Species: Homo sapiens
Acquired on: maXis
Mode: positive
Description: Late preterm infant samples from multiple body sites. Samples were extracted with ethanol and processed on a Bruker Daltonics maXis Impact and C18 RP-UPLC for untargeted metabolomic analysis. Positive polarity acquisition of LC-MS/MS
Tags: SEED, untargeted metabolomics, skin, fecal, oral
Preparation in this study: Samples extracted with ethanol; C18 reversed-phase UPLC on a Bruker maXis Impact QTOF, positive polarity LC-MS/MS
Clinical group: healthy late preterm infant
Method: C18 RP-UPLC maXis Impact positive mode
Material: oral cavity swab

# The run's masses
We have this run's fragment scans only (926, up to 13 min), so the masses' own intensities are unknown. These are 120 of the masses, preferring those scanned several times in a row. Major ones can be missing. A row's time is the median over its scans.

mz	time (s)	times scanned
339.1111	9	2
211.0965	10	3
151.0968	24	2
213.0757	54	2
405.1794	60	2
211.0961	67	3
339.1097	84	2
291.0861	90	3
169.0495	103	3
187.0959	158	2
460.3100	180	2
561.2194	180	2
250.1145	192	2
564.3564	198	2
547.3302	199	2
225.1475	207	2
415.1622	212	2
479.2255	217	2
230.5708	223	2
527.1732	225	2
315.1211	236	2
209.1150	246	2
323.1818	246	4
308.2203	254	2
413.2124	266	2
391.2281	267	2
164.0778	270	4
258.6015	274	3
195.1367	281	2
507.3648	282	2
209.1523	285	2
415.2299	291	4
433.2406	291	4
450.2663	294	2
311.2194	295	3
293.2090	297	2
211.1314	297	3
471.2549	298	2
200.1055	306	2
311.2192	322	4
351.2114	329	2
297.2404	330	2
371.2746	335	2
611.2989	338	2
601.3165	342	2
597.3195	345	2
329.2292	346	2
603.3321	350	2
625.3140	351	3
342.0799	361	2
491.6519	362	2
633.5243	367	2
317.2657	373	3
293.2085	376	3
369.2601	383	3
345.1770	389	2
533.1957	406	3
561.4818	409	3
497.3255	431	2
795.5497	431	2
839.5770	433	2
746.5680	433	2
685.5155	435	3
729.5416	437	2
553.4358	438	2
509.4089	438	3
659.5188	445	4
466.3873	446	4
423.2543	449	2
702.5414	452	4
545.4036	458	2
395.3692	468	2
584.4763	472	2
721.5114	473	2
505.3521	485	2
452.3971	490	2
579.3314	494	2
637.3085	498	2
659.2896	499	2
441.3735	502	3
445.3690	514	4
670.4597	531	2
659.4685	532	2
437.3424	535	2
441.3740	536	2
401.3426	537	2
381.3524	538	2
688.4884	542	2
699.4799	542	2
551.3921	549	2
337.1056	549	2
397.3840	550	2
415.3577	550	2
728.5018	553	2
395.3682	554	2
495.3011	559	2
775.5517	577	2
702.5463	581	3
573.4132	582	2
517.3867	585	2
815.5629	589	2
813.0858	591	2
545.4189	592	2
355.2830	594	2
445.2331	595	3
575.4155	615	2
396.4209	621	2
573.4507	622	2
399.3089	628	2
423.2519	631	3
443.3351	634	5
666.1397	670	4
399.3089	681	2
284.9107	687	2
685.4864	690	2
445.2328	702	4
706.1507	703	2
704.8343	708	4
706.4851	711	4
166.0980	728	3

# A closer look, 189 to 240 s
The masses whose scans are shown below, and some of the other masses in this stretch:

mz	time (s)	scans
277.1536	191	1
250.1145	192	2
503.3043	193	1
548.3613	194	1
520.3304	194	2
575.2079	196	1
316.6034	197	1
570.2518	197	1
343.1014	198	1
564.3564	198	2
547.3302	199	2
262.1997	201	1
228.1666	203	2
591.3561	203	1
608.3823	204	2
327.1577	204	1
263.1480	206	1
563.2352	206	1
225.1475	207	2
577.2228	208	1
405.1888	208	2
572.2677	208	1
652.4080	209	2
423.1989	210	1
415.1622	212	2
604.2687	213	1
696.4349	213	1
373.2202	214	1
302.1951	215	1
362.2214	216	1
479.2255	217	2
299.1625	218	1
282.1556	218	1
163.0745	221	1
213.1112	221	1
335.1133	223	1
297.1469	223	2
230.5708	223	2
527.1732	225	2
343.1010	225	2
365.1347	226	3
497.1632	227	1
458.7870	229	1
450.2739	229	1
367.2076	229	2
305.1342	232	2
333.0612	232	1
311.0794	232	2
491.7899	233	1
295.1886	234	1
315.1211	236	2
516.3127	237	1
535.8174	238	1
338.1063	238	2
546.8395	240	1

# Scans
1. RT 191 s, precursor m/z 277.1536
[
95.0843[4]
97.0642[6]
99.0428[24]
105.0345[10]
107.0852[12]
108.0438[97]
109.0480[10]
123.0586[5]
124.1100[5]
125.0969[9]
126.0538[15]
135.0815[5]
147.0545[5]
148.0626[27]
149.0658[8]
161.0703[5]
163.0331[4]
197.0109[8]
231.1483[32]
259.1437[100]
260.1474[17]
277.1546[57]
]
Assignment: The ion is C15H21N2O3+. Estimated probability 0.93.

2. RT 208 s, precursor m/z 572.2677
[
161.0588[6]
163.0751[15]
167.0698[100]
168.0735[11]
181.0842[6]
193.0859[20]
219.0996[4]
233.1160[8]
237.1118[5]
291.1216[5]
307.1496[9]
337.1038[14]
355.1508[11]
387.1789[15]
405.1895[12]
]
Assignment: [M+NH4]+ of C27H38O12; a weak lead is Ssioriside, COc1cc(CC(CO)C(COC2OCC(O)C(O)C2O)Cc2cc(OC)c(O)c(OC)c2)cc(OC)c1O or something close to it. Estimated probability 0.62.

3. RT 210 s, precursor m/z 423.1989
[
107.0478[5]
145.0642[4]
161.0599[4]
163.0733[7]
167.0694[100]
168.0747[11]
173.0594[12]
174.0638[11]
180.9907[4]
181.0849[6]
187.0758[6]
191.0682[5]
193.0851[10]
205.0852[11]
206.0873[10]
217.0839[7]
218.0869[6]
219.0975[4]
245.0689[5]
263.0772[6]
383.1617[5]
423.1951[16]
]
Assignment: [M+H]+ of C22H30O8; best candidate, uncertain: 5,5'-Dimethoxysecoisolariciresinol, COc1cc(CC(CO)C(CO)Cc2cc(OC)c(O)c(OC)c2)cc(OC)c1O. Estimated probability 0.56.
Candidates for C22H30O8 [M+H]+, with the chance of each: 5,5'-Dimethoxysecoisolariciresinol, COc1cc(CC(CO)C(CO)Cc2cc(OC)c(O)c(OC)c2)cc(OC)c1O 56%; COc1cc(CC(O)C(O)CC(O)CCc2cc(OC)c(O)c(OC)c2)ccc1O 4%; other 40%

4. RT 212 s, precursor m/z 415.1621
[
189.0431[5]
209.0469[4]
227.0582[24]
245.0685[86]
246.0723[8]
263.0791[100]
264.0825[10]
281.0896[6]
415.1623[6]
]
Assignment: Ion formula probably C19H27O10+. Possibly formed in the source. Some main peaks are unassigned, so the spectrum may be mixed.

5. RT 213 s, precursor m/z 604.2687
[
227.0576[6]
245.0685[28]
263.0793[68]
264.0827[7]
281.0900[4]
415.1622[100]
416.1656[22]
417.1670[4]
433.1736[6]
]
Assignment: Likely formula C30H39N5O7 ([M+Na]+, ion C30H39N5NaO7+). Another ion of the same compound would help confirm this. Estimated probability 0.70.

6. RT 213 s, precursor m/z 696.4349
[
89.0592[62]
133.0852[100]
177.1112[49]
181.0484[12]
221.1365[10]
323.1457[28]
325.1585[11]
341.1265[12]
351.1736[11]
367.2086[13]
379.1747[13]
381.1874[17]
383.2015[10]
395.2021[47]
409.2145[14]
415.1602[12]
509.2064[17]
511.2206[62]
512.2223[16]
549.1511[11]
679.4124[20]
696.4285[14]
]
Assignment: Likely HO-PEG15-OH, OCCOCCOCCOCCOCCOCCOCCOCCOCCOCCOCCOCCOCCOCCOCCO or a close isomer (C30H62O16, [M+NH4]+). Estimated probability 0.76. Class: Organooxygen compounds.
Candidates for C30H62O16 [M+NH4]+, with the chance of each: HO-PEG15-OH, OCCOCCOCCOCCOCCOCCOCCOCCOCCOCCOCCOCCOCCOCCOCCO 41%; other 59%

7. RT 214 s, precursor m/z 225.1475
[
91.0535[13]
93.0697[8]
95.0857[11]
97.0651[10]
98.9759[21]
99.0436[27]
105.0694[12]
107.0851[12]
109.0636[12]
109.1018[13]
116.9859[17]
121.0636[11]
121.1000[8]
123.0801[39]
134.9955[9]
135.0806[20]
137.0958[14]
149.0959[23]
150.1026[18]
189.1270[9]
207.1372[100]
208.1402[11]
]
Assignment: The ion is C13H21O3+. This scan alone may not settle the call. Estimated probability 0.98.

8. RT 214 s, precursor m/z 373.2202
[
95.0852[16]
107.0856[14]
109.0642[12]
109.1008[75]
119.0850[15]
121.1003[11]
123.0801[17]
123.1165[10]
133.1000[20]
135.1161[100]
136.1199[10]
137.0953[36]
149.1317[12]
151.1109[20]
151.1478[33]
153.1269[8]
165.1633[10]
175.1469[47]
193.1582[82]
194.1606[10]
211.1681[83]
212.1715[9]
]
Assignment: Likely formula C19H32O7 ([M+H]+, ion C19H33O7+). Estimated probability 0.98. Class: Fatty Acyls.
Candidates for C19H32O7 [M+H]+, with the chance of each: CC1=CC(=O)CC(C)(C)C1CCC(C)OC1OC(CO)C(O)C(O)C1O 12%; other 88%

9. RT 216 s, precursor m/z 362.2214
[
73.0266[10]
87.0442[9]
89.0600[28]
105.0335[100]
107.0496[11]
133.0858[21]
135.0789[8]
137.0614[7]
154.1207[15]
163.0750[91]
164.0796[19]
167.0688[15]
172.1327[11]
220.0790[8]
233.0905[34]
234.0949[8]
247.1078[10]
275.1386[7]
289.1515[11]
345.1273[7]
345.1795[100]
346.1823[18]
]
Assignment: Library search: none. No confident formula. By mass alone: 89.0600 C4H9O2+, 87.0442 C4H7O2+, 73.0266 C3H5O2+. Commonly read as 89.0600 (polyethylene glycol unit), though other structures fit.

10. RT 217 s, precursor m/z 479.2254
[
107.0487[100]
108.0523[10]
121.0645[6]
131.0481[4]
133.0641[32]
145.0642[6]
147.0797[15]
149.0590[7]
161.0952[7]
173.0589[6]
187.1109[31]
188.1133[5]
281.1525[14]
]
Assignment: Peaks explained: 281.1525 C19H21O2+, 187.1109 C13H15O+, 149.0590 C9H9O2+, 147.0797 C10H11O+, 133.0641 C9H9O+, 107.0487 C7H7O+. [M+H]+ of C25H34O9; a weak lead is OCC1OC(OC(CCc2ccc(O)cc2)CC(O)CCc2ccc(O)cc2)C(O)C(O)C1O or something close to it. Estimated probability 0.60.

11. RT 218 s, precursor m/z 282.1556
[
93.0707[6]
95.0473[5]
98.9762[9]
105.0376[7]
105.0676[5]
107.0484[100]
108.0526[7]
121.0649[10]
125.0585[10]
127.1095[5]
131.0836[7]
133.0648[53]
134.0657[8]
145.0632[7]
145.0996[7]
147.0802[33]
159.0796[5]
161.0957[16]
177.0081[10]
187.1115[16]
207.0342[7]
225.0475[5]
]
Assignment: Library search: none. No confident formula. By mass alone: 93.0707 C7H9+.

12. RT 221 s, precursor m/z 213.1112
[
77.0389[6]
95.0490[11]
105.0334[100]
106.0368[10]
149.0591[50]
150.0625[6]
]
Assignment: Ion formula probably C11H17O4+. This scan alone may not settle the call. Estimated probability 0.72.

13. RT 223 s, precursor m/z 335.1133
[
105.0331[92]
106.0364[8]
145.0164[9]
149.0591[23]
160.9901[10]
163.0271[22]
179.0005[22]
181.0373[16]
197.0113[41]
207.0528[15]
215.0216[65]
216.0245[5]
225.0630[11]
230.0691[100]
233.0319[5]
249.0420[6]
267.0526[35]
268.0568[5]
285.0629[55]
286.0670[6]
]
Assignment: Reads as metal adduct ion. Estimated probability 0.66.

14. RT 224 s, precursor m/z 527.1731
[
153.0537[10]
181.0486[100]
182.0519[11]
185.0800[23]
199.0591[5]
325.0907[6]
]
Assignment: [M+H]+ of C24H30O13; a weak lead is COc1cc(C(=O)OCC2OC(Oc3cc(OC)c(OC)c(OC)c3)C(O)C(O)C2O)cc(OC)c1O or something close to it. Estimated probability 0.53. Class: Tannins.
Candidates for C24H30O13 [M+H]+, with the chance of each: COc1cc(C(=O)OCC2OC(Oc3cc(OC)c(OC)c(OC)c3)C(O)C(O)C2O)cc(OC)c1O 12%; COc1cc(OC)c(OC2OC(COC(=O)c3cc(OC)c(O)c(OC)c3)C(O)C(O)C2O)c(OC)c1 (in silico) 4%; other 84%

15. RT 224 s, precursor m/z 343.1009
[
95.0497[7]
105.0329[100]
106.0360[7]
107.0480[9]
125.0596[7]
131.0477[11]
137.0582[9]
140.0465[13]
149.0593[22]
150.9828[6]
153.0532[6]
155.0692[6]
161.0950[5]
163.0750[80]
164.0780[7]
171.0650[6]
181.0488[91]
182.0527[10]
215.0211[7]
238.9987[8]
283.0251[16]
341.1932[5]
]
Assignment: [M+H-H2O]+ of C15H20O10; a weak lead is COc1cc(C(=O)OCC2OC(O)C(O)C(O)C2O)cc(OC)c1O or something close to it. This scan alone may not settle the call. Estimated probability 0.50.
Candidates for C15H20O10 [M+H-H2O]+, with the chance of each: COc1cc(C(=O)OCC2OC(O)C(O)C(O)C2O)cc(OC)c1O 24%; Benzoic acid + 1O, 2MeO, O-Hex, COc1cc(C(=O)OC2OC(CO)C(O)C(O)C2O)cc(OC)c1O 7%; COc1cc(C(=O)OC2C(O)OC(CO)C(O)C2O)cc(OC)c1O 4%; COc1cc(C(=O)OC2C(O)C(O)OC(CO)C2O)cc(OC)c1O (in silico) 3%; other 62%

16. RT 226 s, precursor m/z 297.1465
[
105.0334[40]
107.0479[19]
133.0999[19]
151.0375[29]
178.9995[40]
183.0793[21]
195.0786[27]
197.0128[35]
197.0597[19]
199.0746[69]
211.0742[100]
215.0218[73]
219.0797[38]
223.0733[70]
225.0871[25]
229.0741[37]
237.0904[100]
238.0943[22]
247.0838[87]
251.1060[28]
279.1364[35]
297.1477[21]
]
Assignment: Likely formula C19H20O3 ([M+H]+, ion C19H21O3+). Estimated probability 0.89.
Candidates, with the chance of each: acerogenin E, O=C1CCCCc2ccc(O)c(c2)-c2cc(ccc2O)CC1 as [M+H]+ 9%; Oc1ccc2cc1-c1cc(ccc1O)CCC(O)CC(O)CC2 as [M+H-H2O]+ 4%; other 87%

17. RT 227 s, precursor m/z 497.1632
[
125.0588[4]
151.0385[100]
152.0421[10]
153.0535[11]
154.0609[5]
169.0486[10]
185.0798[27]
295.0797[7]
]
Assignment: [M+H]+ of C23H28O12; a weak lead is COc1cc(C(=O)OCC2OC(Oc3cc(OC)c(OC)c(OC)c3)C(O)C(O)C2O)ccc1O or something close to it. Estimated probability 0.52. Class: Tannins.

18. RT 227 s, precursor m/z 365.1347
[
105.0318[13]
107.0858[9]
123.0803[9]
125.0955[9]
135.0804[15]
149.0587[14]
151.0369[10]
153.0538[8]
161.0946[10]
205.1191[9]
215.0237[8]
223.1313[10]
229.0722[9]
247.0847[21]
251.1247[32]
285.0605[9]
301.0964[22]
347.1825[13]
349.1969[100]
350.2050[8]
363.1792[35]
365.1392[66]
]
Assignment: Ion formula probably C20H22NaO5+. This scan alone may not settle the call.

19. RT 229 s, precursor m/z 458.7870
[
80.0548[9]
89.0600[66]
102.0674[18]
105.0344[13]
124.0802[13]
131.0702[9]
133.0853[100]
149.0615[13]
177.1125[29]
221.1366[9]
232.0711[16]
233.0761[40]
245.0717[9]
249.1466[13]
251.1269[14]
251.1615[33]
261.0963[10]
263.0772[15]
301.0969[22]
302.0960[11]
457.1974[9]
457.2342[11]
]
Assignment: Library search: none. No confident formula. By mass alone: 89.0600 C4H9O2+. Commonly read as 89.0600 (polyethylene glycol unit), though other structures fit.

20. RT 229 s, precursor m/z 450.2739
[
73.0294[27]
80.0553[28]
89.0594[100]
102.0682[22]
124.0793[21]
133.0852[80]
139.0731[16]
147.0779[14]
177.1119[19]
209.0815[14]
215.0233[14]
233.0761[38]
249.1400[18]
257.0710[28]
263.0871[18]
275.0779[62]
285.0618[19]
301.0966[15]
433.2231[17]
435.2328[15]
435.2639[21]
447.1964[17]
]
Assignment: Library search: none. No confident formula. By mass alone: 89.0594 C4H9O2+, 73.0294 C3H5O2+. Commonly read as 89.0594 (polyethylene glycol unit), though other structures fit.

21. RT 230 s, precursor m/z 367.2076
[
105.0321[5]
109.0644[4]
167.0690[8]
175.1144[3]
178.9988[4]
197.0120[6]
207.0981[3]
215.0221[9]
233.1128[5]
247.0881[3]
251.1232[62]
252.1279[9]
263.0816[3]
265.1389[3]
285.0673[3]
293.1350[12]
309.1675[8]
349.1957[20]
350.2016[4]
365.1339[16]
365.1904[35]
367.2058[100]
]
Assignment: Assigned ions: 349.1957 C18H30NaO5+, 293.1350 C14H22NaO5+, 251.1232 C12H20NaO4+. Ion formula probably C18H32NaO6+. Estimated probability 0.51.

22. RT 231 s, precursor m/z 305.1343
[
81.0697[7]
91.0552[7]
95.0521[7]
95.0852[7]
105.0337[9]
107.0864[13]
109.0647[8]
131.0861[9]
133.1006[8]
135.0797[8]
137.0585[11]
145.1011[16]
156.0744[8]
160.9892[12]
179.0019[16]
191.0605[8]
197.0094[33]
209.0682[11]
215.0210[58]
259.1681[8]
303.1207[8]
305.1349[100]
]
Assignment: Ion formula probably C15H22NaO5+. This scan alone may not settle the call.

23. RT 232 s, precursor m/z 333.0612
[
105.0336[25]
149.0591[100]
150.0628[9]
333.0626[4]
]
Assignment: [M+Na]+ of C12H14N4O4S, probably Sulfadimethoxine, COc1cc(NS(=O)(=O)c2ccc(N)cc2)nc(OC)n1. Estimated probability 0.74. Class: Benzene and substituted derivatives. Another ion of the same compound would help confirm this.

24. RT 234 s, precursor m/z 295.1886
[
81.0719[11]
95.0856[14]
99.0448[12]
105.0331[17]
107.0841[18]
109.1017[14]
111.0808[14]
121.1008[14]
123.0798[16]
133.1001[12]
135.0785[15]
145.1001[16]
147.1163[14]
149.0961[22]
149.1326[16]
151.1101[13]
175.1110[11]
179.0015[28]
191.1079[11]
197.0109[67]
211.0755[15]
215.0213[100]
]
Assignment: Likely formula C17H26O4 ([M+H]+, ion C17H27O4+). This scan alone may not settle the call. Estimated probability 0.83.

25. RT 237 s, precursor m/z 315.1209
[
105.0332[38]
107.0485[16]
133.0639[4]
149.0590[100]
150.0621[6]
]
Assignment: [M+H]+ of C18H18O5; best candidate, uncertain: Diethylene glycol dibenzoate, O=C(OCCOCCOC(=O)c1ccccc1)c1ccccc1. Estimated probability 0.55.
Candidates for C18H18O5 [M+H]+, with the chance of each: Diethylene glycol dibenzoate, O=C(OCCOCCOC(=O)c1ccccc1)c1ccccc1 55%; other 45%

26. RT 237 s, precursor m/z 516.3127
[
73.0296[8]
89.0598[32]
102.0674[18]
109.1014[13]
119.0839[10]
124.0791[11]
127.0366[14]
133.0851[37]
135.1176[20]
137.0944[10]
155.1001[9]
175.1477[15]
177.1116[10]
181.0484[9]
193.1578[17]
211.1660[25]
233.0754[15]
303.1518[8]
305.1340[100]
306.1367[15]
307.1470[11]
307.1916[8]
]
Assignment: Ion formula probably C26H46NO9+. This scan alone may not settle the call. Some main peaks are unassigned, so the spectrum may be mixed.

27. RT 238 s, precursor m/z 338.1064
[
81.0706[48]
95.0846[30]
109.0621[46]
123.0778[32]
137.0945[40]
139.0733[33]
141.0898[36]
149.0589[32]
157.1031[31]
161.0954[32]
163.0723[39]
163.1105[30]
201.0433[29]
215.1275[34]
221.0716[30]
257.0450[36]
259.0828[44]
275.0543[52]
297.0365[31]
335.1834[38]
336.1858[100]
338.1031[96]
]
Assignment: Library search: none. No confident formula. By mass alone: 81.0706 C6H9+.

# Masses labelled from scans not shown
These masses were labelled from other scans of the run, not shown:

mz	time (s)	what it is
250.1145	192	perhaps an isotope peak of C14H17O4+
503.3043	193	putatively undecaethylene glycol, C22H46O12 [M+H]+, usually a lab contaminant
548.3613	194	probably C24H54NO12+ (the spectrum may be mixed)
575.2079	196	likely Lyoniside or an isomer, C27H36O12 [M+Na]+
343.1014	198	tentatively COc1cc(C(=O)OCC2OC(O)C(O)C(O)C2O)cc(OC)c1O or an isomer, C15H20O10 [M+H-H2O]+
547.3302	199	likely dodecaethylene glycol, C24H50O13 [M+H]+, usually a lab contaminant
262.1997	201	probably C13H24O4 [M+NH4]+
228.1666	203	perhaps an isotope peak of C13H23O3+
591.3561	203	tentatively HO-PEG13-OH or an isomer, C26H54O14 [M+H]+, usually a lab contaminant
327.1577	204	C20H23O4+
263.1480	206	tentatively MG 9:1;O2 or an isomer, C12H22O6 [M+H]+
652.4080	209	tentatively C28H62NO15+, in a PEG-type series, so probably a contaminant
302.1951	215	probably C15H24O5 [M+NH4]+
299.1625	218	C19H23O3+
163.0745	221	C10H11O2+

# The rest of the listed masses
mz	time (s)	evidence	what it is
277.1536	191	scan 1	C15H21N2O3+
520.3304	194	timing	probably [M+NH4]+ of the molecule that gives 503.3043 (putatively undecaethylene glycol), usually a lab contaminant
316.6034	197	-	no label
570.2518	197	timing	probably [M+NH4]+ of the molecule that gives 575.2079 (likely Lyoniside or an isomer)
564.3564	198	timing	probably [M+NH4]+ of the molecule that gives 547.3302 (likely dodecaethylene glycol), usually a lab contaminant
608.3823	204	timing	probably [M+NH4]+ of the molecule that gives 591.3561 (tentatively HO-PEG13-OH or an isomer), usually a lab contaminant
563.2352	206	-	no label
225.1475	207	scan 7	probably C13H21O3+
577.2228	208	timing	probably [M+Na]+ of the molecule that gives 572.2677 (tentatively Ssioriside or an isomer)
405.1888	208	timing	probably [M+H-H2O]+ of the molecule that gives 423.1989 (tentatively 5,5'-Dimethoxysecoisolariciresinol)
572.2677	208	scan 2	tentatively Ssioriside or an isomer, C27H38O12 [M+NH4]+
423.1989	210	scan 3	tentatively 5,5'-Dimethoxysecoisolariciresinol, C22H30O8 [M+H]+
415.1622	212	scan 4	tentatively C19H27O10+ (the spectrum may be mixed)
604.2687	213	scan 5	probably C30H39N5O7 [M+Na]+
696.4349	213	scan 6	likely HO-PEG15-OH or an isomer, C30H62O16 [M+NH4]+, usually a lab contaminant
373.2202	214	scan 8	probably C19H32O7 [M+H]+
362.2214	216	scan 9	no label
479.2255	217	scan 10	tentatively OCC1OC(OC(CCc2ccc(O)cc2)CC(O)CCc2ccc(O)cc2)C(O)C(O)C1O or an isomer, C25H34O9 [M+H]+
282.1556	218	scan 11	no label
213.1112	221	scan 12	tentatively C11H17O4+
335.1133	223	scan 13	probably a metal adduct ion
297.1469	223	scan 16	probably C19H20O3 [M+H]+
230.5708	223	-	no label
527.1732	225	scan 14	tentatively COc1cc(C(=O)OCC2OC(Oc3cc(OC)c(OC)c(OC)c3)C(O)C(O)C2O)cc(OC)c1O or an isomer, C24H30O13 [M+H]+
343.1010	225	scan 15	tentatively COc1cc(C(=O)OCC2OC(O)C(O)C(O)C2O)cc(OC)c1O or an isomer, C15H20O10 [M+H-H2O]+
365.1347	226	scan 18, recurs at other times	tentatively C20H22NaO5+ (perhaps background, or a peak's tail)
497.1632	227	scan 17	tentatively COc1cc(C(=O)OCC2OC(Oc3cc(OC)c(OC)c(OC)c3)C(O)C(O)C2O)ccc1O or an isomer, C23H28O12 [M+H]+
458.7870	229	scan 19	no label
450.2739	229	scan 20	no label
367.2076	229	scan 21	tentatively C18H32NaO6+
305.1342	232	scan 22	tentatively C15H22NaO5+
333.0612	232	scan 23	likely Sulfadimethoxine, C12H14N4O4S [M+Na]+, often an added standard
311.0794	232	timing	probably [M+H]+ of the molecule that gives 333.0612 (likely Sulfadimethoxine), often an added standard
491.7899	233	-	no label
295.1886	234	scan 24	probably C17H26O4 [M+H]+
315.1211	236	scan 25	tentatively Diethylene glycol dibenzoate, C18H18O5 [M+H]+, usually a lab contaminant
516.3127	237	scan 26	tentatively C26H46NO9+ (the spectrum may be mixed)
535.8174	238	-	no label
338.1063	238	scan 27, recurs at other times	no label (perhaps background, or a peak's tail)
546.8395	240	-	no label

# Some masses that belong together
- At 193 s, 2 masses probably come from one molecule, putatively undecaethylene glycol (C22H46O12), usually a lab contaminant: 503.3043 [M+H]+ and 520.3304 [M+NH4]+.
- At 196 s, 2 masses probably come from one molecule, likely Lyoniside or an isomer (C27H36O12): 575.2079 [M+Na]+ and 570.2518 [M+NH4]+.
- At 199 s, 2 masses probably come from one molecule, likely dodecaethylene glycol (C24H50O13), usually a lab contaminant: 547.3302 [M+H]+ and 564.3564 [M+NH4]+.
- At 203 s, 2 masses probably come from one molecule, tentatively HO-PEG13-OH or an isomer (C26H54O14), usually a lab contaminant: 591.3561 [M+H]+ and 608.3823 [M+NH4]+.
- At 208 s, 2 masses probably come from one molecule, tentatively Ssioriside or an isomer (C27H38O12): 572.2677 [M+NH4]+ and 577.2228 [M+Na]+.
- At 210 s, 2 masses probably come from one molecule, tentatively 5,5'-Dimethoxysecoisolariciresinol (C22H30O8): 423.1989 [M+H]+ and 405.1888 [M+H-H2O]+.
- At 232 s, 2 masses probably come from one molecule, likely Sulfadimethoxine (C12H14N4O4S), often an added standard: 333.0612 [M+Na]+ and 311.0794 [M+H]+.